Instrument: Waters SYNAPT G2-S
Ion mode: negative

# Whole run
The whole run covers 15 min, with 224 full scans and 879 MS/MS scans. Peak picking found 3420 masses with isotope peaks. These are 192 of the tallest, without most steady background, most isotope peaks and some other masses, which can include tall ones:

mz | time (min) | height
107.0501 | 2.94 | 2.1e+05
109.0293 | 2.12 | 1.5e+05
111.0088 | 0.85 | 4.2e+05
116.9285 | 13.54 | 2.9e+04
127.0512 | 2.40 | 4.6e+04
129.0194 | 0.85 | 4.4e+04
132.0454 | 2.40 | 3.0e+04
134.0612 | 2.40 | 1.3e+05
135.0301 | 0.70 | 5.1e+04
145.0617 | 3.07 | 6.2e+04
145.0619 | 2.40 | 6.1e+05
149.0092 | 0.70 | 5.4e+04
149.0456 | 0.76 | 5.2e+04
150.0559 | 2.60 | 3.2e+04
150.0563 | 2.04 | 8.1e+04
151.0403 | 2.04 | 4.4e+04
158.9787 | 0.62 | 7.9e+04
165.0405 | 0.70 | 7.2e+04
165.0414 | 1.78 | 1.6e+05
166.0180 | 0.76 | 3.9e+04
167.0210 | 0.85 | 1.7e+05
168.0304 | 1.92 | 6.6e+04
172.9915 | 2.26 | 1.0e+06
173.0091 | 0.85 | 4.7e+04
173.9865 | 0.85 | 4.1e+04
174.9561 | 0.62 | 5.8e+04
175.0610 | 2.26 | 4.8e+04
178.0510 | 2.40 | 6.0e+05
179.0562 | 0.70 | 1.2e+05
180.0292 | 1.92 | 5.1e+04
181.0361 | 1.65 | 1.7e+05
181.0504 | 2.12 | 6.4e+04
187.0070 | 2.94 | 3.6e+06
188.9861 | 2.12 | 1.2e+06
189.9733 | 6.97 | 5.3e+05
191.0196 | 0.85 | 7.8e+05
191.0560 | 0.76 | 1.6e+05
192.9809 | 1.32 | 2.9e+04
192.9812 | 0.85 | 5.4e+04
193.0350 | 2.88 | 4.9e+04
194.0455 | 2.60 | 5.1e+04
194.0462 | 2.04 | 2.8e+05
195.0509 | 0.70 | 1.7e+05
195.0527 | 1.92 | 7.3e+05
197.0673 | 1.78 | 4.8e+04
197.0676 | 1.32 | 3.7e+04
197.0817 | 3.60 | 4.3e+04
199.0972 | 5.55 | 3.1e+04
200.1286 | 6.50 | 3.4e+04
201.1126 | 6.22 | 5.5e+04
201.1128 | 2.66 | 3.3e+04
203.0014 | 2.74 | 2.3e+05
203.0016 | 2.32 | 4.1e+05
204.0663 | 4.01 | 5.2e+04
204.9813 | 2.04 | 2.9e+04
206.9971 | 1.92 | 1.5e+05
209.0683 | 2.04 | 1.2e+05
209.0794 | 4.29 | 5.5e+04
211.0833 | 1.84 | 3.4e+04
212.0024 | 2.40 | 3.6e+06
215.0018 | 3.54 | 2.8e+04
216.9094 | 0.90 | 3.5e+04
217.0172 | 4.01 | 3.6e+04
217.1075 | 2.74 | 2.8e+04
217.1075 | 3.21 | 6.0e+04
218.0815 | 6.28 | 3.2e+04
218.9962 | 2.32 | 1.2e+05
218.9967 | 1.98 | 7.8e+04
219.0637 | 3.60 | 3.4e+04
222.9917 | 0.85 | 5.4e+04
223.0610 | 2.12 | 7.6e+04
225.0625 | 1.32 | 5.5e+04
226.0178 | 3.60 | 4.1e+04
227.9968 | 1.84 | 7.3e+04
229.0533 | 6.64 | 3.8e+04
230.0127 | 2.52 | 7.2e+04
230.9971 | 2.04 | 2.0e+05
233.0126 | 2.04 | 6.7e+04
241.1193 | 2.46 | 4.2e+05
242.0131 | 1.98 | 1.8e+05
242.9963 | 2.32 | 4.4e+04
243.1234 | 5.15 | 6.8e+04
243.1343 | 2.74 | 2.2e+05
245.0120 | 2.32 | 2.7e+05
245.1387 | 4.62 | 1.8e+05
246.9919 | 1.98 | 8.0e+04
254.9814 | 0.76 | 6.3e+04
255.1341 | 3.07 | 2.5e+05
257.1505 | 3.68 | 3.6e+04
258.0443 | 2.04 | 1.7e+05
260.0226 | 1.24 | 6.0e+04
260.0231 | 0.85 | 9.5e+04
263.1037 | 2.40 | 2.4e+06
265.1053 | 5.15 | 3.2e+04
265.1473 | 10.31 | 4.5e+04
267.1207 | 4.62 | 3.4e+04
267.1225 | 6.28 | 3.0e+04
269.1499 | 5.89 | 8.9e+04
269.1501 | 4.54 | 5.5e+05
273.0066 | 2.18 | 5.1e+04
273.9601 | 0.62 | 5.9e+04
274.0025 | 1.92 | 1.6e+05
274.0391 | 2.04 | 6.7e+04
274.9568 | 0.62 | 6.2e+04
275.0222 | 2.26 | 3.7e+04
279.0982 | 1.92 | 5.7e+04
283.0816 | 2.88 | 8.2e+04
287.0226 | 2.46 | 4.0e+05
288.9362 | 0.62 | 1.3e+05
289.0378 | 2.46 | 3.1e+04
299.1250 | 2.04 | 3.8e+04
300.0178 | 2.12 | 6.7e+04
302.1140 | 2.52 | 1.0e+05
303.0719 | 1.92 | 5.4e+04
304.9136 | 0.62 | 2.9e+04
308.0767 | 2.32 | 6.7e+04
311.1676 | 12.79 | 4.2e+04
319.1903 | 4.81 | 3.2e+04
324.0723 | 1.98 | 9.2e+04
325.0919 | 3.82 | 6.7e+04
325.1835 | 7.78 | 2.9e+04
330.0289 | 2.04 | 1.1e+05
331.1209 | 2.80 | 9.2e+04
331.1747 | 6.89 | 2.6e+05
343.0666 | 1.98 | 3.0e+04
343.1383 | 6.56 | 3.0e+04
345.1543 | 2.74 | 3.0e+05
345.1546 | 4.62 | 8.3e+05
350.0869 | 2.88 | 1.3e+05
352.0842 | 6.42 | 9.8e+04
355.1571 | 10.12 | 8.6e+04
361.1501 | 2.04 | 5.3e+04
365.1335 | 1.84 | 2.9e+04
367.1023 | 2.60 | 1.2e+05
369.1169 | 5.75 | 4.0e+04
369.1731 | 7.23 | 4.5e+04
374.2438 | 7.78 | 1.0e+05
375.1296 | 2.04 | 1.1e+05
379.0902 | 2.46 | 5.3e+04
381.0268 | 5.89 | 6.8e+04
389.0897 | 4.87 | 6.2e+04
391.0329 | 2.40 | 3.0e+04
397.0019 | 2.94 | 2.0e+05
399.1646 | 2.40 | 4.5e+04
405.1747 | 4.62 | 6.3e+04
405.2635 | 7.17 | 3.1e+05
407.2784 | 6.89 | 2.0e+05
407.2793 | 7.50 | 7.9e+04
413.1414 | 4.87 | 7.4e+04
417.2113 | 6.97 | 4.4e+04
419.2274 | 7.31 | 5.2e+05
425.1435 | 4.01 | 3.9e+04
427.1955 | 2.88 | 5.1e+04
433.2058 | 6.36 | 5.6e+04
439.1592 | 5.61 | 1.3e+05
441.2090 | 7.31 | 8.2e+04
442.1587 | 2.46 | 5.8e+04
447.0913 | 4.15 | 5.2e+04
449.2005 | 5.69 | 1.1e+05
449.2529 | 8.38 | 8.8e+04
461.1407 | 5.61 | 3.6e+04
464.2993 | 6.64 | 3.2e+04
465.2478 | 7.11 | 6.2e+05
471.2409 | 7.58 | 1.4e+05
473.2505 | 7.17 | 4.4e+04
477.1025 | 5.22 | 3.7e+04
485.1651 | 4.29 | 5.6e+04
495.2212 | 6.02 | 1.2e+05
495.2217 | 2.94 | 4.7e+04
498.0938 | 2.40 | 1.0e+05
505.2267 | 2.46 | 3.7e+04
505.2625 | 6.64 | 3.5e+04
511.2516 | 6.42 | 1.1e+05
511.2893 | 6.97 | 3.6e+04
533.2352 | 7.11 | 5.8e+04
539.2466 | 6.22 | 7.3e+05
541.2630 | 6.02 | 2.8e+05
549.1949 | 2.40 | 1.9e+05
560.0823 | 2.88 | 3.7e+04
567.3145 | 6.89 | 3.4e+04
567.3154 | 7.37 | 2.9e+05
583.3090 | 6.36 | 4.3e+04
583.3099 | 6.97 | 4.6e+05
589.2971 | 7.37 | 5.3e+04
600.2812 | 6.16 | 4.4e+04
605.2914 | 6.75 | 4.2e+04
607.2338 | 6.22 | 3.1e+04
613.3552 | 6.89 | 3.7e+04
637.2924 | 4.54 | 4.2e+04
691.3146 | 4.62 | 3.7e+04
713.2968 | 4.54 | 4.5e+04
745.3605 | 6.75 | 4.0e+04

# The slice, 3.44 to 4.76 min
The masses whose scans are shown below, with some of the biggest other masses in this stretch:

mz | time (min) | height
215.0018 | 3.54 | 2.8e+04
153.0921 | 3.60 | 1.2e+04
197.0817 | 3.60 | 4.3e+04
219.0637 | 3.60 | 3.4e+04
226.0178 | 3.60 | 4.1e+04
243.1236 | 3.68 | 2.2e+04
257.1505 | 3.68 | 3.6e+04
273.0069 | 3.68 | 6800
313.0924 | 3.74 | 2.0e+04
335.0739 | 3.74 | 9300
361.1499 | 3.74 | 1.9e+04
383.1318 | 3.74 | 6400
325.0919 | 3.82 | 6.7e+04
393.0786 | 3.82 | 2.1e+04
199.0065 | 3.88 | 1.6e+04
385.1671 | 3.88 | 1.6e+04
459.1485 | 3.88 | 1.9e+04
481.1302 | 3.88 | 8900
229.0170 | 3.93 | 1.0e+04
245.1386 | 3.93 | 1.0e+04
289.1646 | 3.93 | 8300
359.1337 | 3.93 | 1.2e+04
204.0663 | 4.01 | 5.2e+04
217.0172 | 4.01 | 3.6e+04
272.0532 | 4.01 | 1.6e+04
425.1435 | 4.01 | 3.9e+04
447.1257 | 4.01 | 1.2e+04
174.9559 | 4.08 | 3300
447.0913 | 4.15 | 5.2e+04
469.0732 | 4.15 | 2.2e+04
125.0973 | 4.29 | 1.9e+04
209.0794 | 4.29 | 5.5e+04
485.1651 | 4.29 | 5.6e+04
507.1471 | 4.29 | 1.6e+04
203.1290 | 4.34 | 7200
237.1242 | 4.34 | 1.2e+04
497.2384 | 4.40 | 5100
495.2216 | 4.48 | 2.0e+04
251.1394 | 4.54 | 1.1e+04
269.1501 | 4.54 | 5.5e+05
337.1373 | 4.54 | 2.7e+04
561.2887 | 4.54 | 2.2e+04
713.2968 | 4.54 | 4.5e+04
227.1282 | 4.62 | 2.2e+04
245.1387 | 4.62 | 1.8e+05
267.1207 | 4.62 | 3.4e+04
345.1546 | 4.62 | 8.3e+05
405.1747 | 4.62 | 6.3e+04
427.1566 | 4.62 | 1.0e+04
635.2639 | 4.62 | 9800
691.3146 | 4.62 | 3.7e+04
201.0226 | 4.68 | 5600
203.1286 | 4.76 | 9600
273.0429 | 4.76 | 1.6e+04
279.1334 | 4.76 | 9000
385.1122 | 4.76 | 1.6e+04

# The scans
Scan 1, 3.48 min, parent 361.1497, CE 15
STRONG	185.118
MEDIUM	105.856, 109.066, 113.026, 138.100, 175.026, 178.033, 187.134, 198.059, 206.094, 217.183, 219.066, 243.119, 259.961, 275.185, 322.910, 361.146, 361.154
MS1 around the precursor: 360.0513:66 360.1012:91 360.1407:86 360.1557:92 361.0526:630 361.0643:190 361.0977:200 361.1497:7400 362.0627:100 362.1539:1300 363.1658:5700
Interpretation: Best ion formula, uncertain: C16H25O9-.

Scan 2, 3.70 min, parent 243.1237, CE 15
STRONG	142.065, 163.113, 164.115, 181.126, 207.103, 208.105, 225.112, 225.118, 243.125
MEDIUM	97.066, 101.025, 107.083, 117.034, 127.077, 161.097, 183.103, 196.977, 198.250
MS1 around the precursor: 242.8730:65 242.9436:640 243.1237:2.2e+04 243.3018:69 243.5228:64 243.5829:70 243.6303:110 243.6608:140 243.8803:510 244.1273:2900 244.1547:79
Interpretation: Composition C12H19O5-; not identified further.

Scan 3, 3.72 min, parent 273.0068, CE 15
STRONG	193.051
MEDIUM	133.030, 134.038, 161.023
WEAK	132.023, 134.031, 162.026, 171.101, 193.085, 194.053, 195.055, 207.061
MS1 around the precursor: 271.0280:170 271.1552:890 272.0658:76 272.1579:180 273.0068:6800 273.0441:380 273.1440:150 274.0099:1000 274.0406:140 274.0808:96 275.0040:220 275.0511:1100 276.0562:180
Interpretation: Likely formula C10H10O7S ([M-H]-, ion C10H9O7S-). A better scan would help confirm this.
Possible structures for C10H10O7S [M-H]- (probability):
- ferulic acid 4-sulfate, COc1cc(C=CC(=O)O)ccc1OS(=O)(=O)O (0.05)
- methyl 3-(4-hydroxy-3-sulfooxyphenyl)prop-2-enoate, COC(=O)C=Cc1ccc(O)c(OS(=O)(=O)O)c1 (0.05)
- something else (0.90)
Peak assignments:
- 133.030: C8H5O2-
- 193.051: C10H9O4-

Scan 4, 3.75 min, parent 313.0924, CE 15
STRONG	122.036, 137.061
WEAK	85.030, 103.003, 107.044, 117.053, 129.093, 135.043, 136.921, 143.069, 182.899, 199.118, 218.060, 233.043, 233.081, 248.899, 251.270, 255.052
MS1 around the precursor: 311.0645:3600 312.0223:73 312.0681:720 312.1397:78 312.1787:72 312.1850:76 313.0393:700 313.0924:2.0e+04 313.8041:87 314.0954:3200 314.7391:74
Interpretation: Likely formula C14H18O8 ([M-H]-, ion C14H17O8-).
Peak assignments:
- 85.030: C4H5O2-
- 103.003: C3H3O4-
- 129.093: C7H13O2-
- 137.061: C8H9O2-
- 233.081: C13H13O4-
- 255.052: C11H11O7-

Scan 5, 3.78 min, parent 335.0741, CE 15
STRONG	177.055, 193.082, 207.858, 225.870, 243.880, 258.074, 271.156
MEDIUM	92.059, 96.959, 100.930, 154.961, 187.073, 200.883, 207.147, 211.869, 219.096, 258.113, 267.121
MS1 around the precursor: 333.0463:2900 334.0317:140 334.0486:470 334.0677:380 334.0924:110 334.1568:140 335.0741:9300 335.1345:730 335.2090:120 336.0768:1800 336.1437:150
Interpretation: Elutes with scan 4, and together they fit one molecule, C14H18O8, as [M-H]- there and [M+Na-2H]- here. So this ion is probably C14H16NaO8-.

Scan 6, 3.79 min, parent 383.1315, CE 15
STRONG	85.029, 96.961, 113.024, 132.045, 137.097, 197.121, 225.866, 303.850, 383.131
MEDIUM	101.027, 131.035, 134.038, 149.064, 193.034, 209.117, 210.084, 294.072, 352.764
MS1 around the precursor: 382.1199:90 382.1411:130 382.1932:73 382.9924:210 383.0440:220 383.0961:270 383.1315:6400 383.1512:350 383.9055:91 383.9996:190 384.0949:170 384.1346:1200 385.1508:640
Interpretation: Best ion formula, uncertain: C16H24NaO9-. Another ion of the same compound would help confirm this.

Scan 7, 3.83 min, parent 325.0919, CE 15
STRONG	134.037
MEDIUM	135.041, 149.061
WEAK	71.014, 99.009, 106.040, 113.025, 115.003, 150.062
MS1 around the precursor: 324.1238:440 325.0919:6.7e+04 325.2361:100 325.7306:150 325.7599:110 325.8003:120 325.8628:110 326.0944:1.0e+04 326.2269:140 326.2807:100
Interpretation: Best ion formula, uncertain: C15H17O8-. A better scan would help confirm this.
Peak assignments:
- 71.014: C3H3O2-
- 113.025: C5H5O3-
- 149.061: C9H9O2-

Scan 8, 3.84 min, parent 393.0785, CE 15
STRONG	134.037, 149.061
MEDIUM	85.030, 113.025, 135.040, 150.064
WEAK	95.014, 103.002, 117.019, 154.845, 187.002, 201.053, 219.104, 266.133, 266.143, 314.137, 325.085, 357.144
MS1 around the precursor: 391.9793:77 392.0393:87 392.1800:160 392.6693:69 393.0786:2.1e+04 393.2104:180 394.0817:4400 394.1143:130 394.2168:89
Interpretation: Not annotated.

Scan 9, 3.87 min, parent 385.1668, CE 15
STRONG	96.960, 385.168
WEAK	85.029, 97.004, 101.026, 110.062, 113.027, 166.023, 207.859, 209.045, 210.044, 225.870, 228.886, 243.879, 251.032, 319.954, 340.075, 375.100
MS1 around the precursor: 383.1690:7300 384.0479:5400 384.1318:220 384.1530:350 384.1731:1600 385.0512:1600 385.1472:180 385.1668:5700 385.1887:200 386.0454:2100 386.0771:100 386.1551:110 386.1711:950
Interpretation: Likely formula C19H30O6S ([M-H]-, ion C19H29O6S-). Class: Steroids and steroid derivatives. A better scan would help confirm this.
Possible structures for C19H30O6S [M-H]- (probability):
- CC12CCC(OS(=O)(=O)O)CC1=CCC1C2CCC2(C)C(O)C(O)CC12 (0.09)
- CC12CCC3C(CCC4C(O)C(OS(=O)(=O)O)CCC43C)C1CCC2=O (0.07)
- 11-beta-Hydroxyandrosterone-3-sulfate, CC12CC(O)C3C(CCC4CC(OS(=O)(=O)O)CCC43C)C1CCC2=O (0.07)
- CC12CCC(O)CC1=CC(O)C1C2CCC2(C)C(OS(=O)(=O)O)CCC12 (0.03)
- something else (0.74)
Peak assignments:
- 85.029: C4H5O2-
- 96.960: HO4S-
- 385.168: precursor

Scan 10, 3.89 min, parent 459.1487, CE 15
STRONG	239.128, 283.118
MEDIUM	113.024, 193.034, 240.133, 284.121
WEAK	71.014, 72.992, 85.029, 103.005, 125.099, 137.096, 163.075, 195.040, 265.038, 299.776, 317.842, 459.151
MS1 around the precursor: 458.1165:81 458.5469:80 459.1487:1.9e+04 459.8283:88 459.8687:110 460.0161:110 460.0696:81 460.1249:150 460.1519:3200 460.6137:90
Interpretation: Best ion formula, uncertain: C20H27O12-. A better scan would help confirm this.
Peak assignments:
- 71.014: C3H3O2-
- 72.992: C2HO3-
- 85.029: C4H5O2-
- 103.005: C3H3O4-
- 113.024: C5H5O3-
- 125.099: C8H13O-
- 137.096: C9H13O-
- 193.034: C6H9O7-
- 239.128: C13H19O4-
- 283.118: C14H19O6-
- 459.151: precursor

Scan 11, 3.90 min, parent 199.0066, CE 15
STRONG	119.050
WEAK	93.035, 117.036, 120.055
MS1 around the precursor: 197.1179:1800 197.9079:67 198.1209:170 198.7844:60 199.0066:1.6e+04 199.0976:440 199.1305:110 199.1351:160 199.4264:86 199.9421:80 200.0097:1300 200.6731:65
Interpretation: Best ion formula, uncertain: C8H7O4S-.
Peak assignments:
- 117.036: C8H5O-
- 119.050: C8H7O-

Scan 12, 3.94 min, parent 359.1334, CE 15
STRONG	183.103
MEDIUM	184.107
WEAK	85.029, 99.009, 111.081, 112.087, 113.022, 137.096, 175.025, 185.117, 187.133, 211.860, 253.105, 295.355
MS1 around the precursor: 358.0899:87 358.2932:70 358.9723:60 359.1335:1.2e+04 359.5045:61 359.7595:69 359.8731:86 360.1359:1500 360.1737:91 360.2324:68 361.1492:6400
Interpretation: Best ion formula, uncertain: C16H23O9-. A better scan would help confirm this.
Peak assignments:
- 85.029: C4H5O2-
- 183.103: C10H15O3-
- 185.117: C10H17O3-
- 187.133: C10H19O3-

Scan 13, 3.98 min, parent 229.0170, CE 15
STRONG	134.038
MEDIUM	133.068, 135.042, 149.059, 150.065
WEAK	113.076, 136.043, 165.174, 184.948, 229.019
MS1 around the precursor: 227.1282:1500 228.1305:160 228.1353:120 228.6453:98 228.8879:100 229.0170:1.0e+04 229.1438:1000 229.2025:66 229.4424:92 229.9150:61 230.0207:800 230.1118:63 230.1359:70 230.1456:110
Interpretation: Likely formula C9H10O5S ([M-H]-, ion C9H9O5S-). A better scan would help confirm this.
Possible structures for C9H10O5S [M-H]- (probability):
- CC=Cc1cc(O)cc(OS(=O)(=O)O)c1 (in silico) (0.13)
- something else (0.87)

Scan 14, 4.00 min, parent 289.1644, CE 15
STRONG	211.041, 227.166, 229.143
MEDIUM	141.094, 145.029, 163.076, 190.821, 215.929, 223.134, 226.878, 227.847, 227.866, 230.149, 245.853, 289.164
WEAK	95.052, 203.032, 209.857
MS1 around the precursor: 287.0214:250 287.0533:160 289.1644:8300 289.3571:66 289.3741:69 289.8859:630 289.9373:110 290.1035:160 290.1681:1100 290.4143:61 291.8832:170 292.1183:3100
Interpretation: Mass differences fit C2H4O2 to 229.143.

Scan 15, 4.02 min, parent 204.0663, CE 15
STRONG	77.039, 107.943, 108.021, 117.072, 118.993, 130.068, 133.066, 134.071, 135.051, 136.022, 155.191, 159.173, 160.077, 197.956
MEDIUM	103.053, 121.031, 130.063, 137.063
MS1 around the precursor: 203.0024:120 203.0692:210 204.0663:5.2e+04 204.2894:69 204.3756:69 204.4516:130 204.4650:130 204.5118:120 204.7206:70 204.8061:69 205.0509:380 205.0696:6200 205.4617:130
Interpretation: Composition C11H10NO3-; not identified further. A better scan would help confirm this. Much of the strong signal is not assigned to this ion.

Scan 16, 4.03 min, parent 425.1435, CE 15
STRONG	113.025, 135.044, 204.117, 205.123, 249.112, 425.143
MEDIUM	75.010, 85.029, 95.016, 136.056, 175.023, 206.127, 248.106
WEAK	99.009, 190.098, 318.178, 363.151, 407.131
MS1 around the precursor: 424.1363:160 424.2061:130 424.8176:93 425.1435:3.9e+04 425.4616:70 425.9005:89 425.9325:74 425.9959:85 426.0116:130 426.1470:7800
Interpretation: Likely formula C20H26O10 ([M-H]-, ion C20H25O10-). Class: Organooxygen compounds.
Possible structures for C20H26O10 [M-H]- (probability):
- delta-CEHC glucuronide, Cc1cc(OC2OC(C(=O)O)C(O)C(O)C2O)cc2c1OC(C)(CCC(=O)O)CC2 (0.43)
- CC(=CCC(=O)O)CCc1cc(O)c(C)cc1OC1OC(C(=O)O)C(O)C(O)C1O (in silico) (0.04)
- something else (0.53)
Peak assignments:
- 75.010: C2H3O3-
- 85.029: C4H5O2-
- 99.009: C4H3O3-
- 113.025: C5H5O3-
- 135.044: C8H7O2-
- 205.123: C13H17O2-
- 249.112: C14H17O4-
- 425.143: precursor

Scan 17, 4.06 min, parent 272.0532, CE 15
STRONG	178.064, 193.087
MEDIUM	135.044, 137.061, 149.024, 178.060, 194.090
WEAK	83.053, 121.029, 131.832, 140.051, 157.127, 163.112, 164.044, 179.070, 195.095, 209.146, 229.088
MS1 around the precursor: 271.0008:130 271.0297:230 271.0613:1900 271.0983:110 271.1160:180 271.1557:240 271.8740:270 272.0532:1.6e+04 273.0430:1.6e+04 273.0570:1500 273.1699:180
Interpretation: Best ion formula, uncertain: C12H11NNaO5-. Another ion of the same compound would help confirm this. Much of the strong signal is not assigned to this ion.

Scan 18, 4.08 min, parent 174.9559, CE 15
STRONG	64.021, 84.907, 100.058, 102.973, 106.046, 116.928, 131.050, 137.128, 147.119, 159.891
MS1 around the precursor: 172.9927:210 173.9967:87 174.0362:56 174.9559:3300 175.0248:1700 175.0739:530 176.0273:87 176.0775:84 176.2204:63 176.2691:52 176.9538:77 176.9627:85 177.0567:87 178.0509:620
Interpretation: Reads as inorganic or metal-containing ion. A better scan would help confirm this.

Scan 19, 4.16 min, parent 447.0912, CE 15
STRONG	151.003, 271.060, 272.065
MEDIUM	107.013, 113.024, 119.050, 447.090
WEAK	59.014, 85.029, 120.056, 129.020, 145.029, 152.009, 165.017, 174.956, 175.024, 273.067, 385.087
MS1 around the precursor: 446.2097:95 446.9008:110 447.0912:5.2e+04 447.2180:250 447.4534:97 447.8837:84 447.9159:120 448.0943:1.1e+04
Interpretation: Likely formula C21H20O11 ([M-H]-, ion C21H19O11-).
Possible structures for C21H20O11 [M-H]- (probability):
- O=C1CC(c2ccc(O)cc2)Oc2cc(OC3OC(C(=O)O)C(O)C(O)C3O)cc(O)c21 (0.43)
- Naringenin 4'-O-glucuronide, O=C1CC(c2ccc(OC3OC(C(=O)O)C(O)C(O)C3O)cc2)Oc2cc(O)cc(O)c21 (0.09)
- something else (0.48)
Peak assignments:
- 85.029: C4H5O2-
- 113.024: C5H5O3-
- 119.050: C8H7O-
- 129.020: C5H5O4-
- 145.029: C9H5O2-
- 175.024: C6H7O6-
- 271.060: C15H11O5-
- 447.090: precursor

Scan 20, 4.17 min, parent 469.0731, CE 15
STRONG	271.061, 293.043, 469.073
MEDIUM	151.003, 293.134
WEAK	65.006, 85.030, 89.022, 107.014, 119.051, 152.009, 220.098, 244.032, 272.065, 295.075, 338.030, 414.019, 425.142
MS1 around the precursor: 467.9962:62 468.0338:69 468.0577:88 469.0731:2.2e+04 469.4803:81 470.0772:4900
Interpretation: Elutes with scan 19, and together they fit one molecule, C21H20O11, as [M-H]- there and [M+Na-2H]- here. So this ion is probably C21H18NaO11-.
Peak assignments:
- 85.030: C4H5O2-
- 119.051: C8H7O-
- 293.043: C15H10NaO5-
- 295.075: C19H12NaO2-
- 469.073: precursor

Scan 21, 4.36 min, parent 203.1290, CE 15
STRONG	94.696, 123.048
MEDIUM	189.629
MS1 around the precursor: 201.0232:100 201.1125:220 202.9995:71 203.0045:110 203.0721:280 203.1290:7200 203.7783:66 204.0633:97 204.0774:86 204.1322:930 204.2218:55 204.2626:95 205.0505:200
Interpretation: Best ion formula, uncertain: C10H19O4-. A better scan would help confirm this. Much of the strong signal is not assigned to this ion.

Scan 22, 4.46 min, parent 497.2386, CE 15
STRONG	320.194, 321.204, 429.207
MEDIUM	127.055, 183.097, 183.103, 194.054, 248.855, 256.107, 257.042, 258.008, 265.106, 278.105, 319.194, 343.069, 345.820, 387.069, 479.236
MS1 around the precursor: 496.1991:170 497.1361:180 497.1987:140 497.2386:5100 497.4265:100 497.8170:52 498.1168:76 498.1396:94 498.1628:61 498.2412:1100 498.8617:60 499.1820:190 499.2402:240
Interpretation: No annotation.

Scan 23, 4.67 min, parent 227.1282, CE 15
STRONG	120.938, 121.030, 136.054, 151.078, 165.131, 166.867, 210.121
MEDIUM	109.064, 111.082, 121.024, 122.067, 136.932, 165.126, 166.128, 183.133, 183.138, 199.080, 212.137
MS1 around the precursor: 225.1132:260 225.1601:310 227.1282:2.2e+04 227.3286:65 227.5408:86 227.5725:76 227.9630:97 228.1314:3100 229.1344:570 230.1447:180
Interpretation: Best ion formula, uncertain: C12H19O4-. Much of the strong signal is not assigned to this ion.

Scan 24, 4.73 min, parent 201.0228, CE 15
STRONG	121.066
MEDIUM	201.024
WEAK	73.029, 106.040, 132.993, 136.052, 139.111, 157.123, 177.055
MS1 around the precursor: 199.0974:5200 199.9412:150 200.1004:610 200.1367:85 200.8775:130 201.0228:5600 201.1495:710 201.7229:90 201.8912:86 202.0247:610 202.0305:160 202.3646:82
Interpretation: Likely formula C8H10O4S ([M-H]-, ion C8H9O4S-). Class: Organic sulfuric acids and derivatives.
Possible structures for C8H10O4S [M-H]- (probability):
- 3-ethylphenyl sulfate, CCc1cccc(OS(=O)(=O)O)c1 (0.15)
- 4-ethylphenyl hydrogen sulfate, CCc1ccc(OS(=O)(=O)O)cc1 (0.13)
- something else (0.72)
Peak assignments:
- 73.029: C3H5O2-
- 121.066: C8H9O-
- 201.024: precursor

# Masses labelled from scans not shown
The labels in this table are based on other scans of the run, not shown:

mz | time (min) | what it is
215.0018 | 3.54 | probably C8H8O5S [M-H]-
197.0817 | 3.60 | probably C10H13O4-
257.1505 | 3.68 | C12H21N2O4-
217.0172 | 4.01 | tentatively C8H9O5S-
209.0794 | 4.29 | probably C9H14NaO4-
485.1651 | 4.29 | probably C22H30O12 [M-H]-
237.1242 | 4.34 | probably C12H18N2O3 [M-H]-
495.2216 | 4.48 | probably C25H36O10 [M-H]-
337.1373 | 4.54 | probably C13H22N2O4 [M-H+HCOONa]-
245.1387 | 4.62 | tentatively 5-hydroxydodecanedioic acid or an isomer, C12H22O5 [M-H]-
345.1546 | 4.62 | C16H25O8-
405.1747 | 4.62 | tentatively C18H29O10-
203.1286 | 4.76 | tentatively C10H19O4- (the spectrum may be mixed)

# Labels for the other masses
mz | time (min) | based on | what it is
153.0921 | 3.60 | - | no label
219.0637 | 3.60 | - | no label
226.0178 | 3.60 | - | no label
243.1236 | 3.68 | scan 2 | probably C12H19O5-
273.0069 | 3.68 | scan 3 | probably C10H10O7S [M-H]-
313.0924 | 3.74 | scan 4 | probably C14H18O8 [M-H]-
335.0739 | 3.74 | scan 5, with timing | probably [M+Na-2H]- of the molecule that gives 313.0924 (C14H18O8)
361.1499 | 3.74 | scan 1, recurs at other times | tentatively C16H25O9- (perhaps background, or a peak's tail)
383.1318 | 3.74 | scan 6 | tentatively C16H24NaO9-
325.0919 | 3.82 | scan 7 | tentatively C15H17O8-
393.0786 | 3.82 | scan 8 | no label
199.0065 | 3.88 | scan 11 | tentatively C8H7O4S-
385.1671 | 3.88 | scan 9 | probably C19H30O6S [M-H]-
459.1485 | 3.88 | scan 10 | tentatively C20H27O12-
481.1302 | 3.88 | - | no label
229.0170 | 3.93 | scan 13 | probably C9H10O5S [M-H]-
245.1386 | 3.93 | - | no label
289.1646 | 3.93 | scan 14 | no label
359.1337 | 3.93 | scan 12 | tentatively C16H23O9-
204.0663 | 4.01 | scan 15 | probably C11H10NO3- (the spectrum may be mixed)
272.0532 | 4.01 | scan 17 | tentatively C12H11NNaO5- (the spectrum may be mixed)
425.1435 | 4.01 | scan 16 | probably C20H26O10 [M-H]-
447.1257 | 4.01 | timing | probably [M+Na-2H]- of the molecule that gives 425.1435 (C20H26O10)
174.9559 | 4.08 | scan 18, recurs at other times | probably an inorganic or metal-containing ion (perhaps background, or a peak's tail)
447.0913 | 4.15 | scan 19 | probably C21H20O11 [M-H]-
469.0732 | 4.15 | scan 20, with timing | probably [M+Na-2H]- of the molecule that gives 447.0913 (C21H20O11)
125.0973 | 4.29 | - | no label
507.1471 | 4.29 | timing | probably [M+Na-2H]- of the molecule that gives 485.1651 (C22H30O12)
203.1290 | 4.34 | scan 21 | tentatively C10H19O4- (the spectrum may be mixed)
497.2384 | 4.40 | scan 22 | no label
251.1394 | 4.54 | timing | probably [M-H-H2O]- of the molecule that gives 337.1373 (C13H22N2O4)
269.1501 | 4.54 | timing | probably [M-H]- of the molecule that gives 337.1373 (C13H22N2O4)
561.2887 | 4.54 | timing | probably [2M+Na-2H]- of the molecule that gives 337.1373 (C13H22N2O4)
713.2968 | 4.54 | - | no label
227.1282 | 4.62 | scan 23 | tentatively C12H19O4- (the spectrum may be mixed)
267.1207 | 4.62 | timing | probably [M+Na-2H]- of the molecule that gives 245.1387 (tentatively 5-hydroxydodecanedioic acid or an isomer)
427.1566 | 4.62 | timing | probably [M-H+CH3COONa]- of the molecule that gives 345.1546 (C16H26O8)
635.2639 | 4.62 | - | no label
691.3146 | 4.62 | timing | probably [2M-H]- of the molecule that gives 345.1546 (C16H26O8)
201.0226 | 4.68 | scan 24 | probably C8H10O4S [M-H]-
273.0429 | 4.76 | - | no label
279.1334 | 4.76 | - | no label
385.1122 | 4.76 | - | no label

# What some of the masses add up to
- At 3.74 min, 2 masses probably come from one molecule, C14H18O8: 313.0924 [M-H]- and 335.0739 [M+Na-2H]-.
- At 4.01 min, 2 masses probably come from one molecule, C20H26O10: 425.1435 [M-H]- and 447.1257 [M+Na-2H]-.
- At 4.15 min, 2 masses probably come from one molecule, C21H20O11: 447.0913 [M-H]- and 469.0732 [M+Na-2H]-.
- At 4.29 min, 2 masses probably come from one molecule, C22H30O12: 485.1651 [M-H]- and 507.1471 [M+Na-2H]-.
- At 4.54 min, 4 masses probably come from one molecule, C13H22N2O4: 337.1373 [M-H+HCOONa]-, 269.1501 [M-H]-, 251.1394 [M-H-H2O]- and 561.2887 [2M+Na-2H]-.
- At 4.62 min, 2 masses probably come from one molecule, tentatively 5-hydroxydodecanedioic acid or an isomer (C12H22O5): 245.1387 [M-H]- and 267.1207 [M+Na-2H]-.
- At 4.62 min, 3 masses probably come from one molecule, C16H26O8: 345.1546 [M-H]-, 427.1566 [M-H+CH3COONa]- and 691.3146 [2M-H]-.